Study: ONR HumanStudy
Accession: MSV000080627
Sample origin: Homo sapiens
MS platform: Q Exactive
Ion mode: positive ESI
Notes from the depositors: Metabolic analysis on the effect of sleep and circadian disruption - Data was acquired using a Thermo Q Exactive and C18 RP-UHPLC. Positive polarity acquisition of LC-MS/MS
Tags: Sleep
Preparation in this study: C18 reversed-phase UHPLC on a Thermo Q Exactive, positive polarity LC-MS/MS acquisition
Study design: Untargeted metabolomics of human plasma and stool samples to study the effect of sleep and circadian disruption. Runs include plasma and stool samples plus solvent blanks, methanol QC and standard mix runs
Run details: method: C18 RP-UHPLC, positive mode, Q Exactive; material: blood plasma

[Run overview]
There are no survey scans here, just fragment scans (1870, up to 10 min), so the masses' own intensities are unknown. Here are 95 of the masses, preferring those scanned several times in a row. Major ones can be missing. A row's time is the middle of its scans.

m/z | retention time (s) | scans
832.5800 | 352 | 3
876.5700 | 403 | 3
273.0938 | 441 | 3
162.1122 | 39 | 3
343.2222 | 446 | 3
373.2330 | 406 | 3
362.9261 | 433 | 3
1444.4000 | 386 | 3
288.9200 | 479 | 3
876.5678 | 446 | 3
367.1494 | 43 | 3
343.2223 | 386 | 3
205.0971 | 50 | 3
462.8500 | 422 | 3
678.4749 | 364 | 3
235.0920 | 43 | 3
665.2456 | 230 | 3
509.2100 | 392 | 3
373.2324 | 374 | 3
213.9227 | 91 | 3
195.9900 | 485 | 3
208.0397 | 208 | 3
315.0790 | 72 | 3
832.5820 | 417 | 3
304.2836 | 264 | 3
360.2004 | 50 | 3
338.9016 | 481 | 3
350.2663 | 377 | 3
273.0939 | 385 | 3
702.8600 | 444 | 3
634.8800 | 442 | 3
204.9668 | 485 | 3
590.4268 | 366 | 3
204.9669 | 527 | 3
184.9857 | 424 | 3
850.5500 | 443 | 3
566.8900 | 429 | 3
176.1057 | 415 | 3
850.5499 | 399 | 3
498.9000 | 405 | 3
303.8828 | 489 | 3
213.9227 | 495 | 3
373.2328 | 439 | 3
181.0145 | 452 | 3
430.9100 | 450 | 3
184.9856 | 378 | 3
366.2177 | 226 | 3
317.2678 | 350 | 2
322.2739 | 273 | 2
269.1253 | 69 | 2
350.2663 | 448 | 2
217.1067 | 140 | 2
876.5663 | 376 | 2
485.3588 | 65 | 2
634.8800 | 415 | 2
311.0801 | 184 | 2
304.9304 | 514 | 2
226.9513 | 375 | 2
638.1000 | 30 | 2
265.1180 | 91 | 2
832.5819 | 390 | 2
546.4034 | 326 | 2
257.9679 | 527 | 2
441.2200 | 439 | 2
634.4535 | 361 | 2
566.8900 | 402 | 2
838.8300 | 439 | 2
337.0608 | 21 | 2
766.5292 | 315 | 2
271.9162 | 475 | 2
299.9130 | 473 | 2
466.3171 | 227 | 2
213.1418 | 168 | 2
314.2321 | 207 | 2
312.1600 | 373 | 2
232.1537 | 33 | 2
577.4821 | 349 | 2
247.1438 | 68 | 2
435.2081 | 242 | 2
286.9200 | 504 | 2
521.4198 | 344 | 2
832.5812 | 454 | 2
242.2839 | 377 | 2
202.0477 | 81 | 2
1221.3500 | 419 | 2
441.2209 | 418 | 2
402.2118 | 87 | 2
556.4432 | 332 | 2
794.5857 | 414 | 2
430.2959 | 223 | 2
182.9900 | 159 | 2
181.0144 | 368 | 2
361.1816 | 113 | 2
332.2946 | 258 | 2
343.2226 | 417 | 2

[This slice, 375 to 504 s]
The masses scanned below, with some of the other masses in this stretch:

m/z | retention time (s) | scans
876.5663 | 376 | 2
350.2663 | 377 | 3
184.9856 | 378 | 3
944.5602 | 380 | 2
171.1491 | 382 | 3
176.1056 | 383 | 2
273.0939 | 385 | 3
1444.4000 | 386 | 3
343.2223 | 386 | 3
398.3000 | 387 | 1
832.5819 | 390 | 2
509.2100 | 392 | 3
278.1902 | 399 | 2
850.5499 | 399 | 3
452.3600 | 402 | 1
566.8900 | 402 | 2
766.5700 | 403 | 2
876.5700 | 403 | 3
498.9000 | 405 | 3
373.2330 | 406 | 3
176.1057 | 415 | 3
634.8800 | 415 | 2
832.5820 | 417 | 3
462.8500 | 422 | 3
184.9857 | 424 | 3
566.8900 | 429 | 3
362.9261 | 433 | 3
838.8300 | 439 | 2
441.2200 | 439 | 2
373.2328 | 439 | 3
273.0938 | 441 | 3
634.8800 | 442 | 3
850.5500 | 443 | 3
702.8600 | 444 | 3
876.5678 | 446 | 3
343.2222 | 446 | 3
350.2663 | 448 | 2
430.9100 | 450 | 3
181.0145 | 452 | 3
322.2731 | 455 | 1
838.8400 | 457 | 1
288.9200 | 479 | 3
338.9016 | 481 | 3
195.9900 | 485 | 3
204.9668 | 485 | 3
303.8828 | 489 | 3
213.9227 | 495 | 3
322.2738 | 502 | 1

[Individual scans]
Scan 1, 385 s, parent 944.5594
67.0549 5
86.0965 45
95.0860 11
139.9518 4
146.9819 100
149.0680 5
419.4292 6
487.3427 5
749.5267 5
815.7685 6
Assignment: Fragments with one fitting formula: 95.0860 C7H11+, 86.0965 C5H12N+. Possible markers: 86.0965 (leucine or isoleucine immonium).

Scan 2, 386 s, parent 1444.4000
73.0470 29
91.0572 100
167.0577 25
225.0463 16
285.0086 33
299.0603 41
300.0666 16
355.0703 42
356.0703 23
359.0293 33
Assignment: Likely siloxane background ion. Confidence 0.95.

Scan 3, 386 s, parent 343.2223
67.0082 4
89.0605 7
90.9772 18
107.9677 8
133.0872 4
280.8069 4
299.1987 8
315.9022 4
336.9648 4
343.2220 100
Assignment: Fragments with one fitting formula: 89.0605 C4H9O2+. Possible markers: 89.0605 (polyethylene glycol unit).

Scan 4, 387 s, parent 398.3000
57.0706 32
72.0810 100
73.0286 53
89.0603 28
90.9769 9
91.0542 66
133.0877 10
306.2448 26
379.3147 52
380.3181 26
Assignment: Fragments with one fitting formula: 91.0542 C7H7+, 89.0603 C4H9O2+, 73.0286 C3H5O2+, 72.0810 C4H10N+, 57.0706 C4H9+. Possible markers: 91.0542 (benzyl or tropylium), 89.0603 (polyethylene glycol unit).

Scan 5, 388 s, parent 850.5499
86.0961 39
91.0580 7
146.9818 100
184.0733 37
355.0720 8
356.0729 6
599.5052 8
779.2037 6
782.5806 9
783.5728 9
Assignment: Fragments with one fitting formula: 86.0961 C5H12N+.

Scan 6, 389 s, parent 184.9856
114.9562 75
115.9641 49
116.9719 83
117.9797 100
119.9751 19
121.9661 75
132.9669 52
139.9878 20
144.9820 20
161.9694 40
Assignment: Likely inorganic or metal-containing ion. Confidence 0.80.

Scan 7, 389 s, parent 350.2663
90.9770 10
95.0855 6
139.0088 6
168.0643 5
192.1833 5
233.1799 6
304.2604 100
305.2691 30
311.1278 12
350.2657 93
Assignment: Losses from the precursor: CH2O2 to 304.2604. Fragments with one fitting formula: 95.0855 C7H11+.

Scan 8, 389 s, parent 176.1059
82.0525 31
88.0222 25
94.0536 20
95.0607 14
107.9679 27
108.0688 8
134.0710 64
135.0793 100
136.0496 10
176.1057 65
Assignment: No confident match or formula.

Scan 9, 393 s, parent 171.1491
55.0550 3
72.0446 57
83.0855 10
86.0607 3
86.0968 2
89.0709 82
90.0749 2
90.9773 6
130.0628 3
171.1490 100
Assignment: C9H19N2O+; most likely C9H18N2O as [M+H]+. No structure assigned. Confidence 0.89.
Annotated peaks:
m/z 72.0446 C3H6NO+
m/z 83.0855 C6H11+
m/z 89.0709 C3H9N2O+
m/z 171.1490 C9H19N2O+ precursor
Chance of each structure for C9H18N2O [M+H]+:
3-Cyclohexyl-1,1-dimethylurea, CN(C)C(=O)NC1CCCCC1: 0.28
none of these: 0.72

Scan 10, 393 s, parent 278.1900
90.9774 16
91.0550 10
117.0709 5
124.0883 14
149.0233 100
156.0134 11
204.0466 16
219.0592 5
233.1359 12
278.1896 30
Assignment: Ion formula C20H24N+; adduct and structure open. Some main peaks are unassigned, so the spectrum may be mixed.

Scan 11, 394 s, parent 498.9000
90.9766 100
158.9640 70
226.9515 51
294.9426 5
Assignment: Likely salt cluster ion. Confidence 0.96.

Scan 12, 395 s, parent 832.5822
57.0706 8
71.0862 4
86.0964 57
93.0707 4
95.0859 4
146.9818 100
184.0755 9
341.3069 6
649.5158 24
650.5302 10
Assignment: C46H84NNaO8P+; most likely C46H84NO8P as [M+Na]+. No structure assigned. Confidence 0.83.
Annotated peaks:
m/z 57.0706 C4H9+
m/z 86.0964 C5H12N+
m/z 93.0707 C7H9+
m/z 146.9818 C2H5NaO4P+
m/z 184.0755 C12H10NO+
m/z 341.3069 C21H41O3+

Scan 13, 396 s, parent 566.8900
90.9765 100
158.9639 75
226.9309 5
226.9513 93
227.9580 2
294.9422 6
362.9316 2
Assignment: Likely salt cluster ion. Confidence 0.80.

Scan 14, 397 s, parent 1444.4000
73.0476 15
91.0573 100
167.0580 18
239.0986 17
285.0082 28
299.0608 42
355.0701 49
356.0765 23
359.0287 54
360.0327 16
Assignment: Likely siloxane background ion. Confidence 0.95.

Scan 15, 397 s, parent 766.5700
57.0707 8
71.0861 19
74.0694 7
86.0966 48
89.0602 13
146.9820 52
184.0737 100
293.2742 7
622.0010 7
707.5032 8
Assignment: Best ion formula, uncertain: C44H81NO7P+. Confidence 0.79.
Annotated peaks:
m/z 57.0707 C4H9+
m/z 71.0861 C5H11+
m/z 86.0966 C5H12N+
m/z 184.0737 C5H15NO4P+
m/z 707.5032 C41H72O7P+

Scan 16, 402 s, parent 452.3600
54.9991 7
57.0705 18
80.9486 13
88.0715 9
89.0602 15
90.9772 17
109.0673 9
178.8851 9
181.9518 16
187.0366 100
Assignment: Fragments with one fitting formula: 89.0602 C4H9O2+, 57.0705 C4H9+.

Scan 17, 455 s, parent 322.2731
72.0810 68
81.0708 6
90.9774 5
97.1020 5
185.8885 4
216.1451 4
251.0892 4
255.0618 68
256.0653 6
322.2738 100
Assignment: Best ion formula, uncertain: C20H36NO2+. Confidence 0.76.
Annotated peaks:
m/z 72.0810 C4H10N+
m/z 81.0708 C6H9+
m/z 97.1020 C7H13+
m/z 322.2738 C20H36NO2+ precursor
Chance of each structure for C20H35NO2 [M+H]+:
N,N-dimethyl-2-[2-(4-octylphenoxy)ethoxy]ethanamine, CCCCCCCCc1ccc(OCCOCCN(C)C)cc1: 0.08
CN(C)CCOCCOc1ccc(C(C)(C)CC(C)(C)C)cc1: 0.08
none of these: 0.84

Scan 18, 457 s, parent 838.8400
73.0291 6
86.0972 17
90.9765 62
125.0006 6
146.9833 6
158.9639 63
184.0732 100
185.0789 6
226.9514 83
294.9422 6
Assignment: Fragments with one fitting formula: 86.0972 C5H12N+, 73.0291 C3H5O2+.

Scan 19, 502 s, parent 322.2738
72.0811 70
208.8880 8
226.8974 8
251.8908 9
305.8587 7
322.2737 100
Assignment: C20H36NO2+; most likely C20H35NO2 as [M+H]+. No structure assigned. Confidence 0.78.
Annotated peaks:
m/z 72.0811 C4H10N+
m/z 322.2737 C20H36NO2+ precursor
Chance of each structure for C20H35NO2 [M+H]+:
N,N-dimethyl-2-[2-(4-octylphenoxy)ethoxy]ethanamine, CCCCCCCCc1ccc(OCCOCCN(C)C)cc1: 0.07
CN(C)CCOCCOc1ccc(C(C)(C)CC(C)(C)C)cc1: 0.06
none of these: 0.87

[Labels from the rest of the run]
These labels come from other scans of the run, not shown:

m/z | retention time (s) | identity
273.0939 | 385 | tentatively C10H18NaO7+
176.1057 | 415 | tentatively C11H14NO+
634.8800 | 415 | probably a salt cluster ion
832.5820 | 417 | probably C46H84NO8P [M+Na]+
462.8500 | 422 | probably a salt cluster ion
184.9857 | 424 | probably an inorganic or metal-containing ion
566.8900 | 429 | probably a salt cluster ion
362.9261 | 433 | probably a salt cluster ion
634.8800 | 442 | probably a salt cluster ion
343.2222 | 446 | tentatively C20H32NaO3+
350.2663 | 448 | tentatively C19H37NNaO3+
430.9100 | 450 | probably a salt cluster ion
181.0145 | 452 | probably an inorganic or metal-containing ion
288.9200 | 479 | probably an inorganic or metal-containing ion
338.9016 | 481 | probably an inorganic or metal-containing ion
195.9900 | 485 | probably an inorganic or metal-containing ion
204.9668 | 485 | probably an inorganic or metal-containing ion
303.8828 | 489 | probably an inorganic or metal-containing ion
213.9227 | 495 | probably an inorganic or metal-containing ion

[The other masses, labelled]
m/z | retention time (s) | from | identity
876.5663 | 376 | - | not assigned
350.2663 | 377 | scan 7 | not assigned
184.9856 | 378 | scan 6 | probably an inorganic or metal-containing ion
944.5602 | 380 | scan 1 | not assigned
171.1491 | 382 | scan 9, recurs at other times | probably C9H18N2O [M+H]+ (perhaps background, or a peak's tail)
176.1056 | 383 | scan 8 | not assigned
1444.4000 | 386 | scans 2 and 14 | probably a siloxane background ion
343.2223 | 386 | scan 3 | not assigned
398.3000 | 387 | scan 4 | not assigned
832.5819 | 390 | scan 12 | probably C46H84NO8P [M+Na]+
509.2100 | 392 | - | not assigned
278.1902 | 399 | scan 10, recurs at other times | probably C20H24N+ (the spectrum may be mixed) (perhaps background, or a peak's tail)
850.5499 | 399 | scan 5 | not assigned
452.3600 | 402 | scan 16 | not assigned
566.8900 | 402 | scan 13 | probably a salt cluster ion
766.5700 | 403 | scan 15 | tentatively C44H81NO7P+
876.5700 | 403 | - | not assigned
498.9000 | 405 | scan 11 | probably a salt cluster ion
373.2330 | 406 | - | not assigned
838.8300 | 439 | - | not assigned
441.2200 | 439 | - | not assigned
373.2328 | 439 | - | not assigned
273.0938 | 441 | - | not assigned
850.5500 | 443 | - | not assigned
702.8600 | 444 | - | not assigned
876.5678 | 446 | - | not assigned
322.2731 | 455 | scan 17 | tentatively C20H36NO2+
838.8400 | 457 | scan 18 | not assigned
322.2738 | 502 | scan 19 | probably C20H35NO2 [M+H]+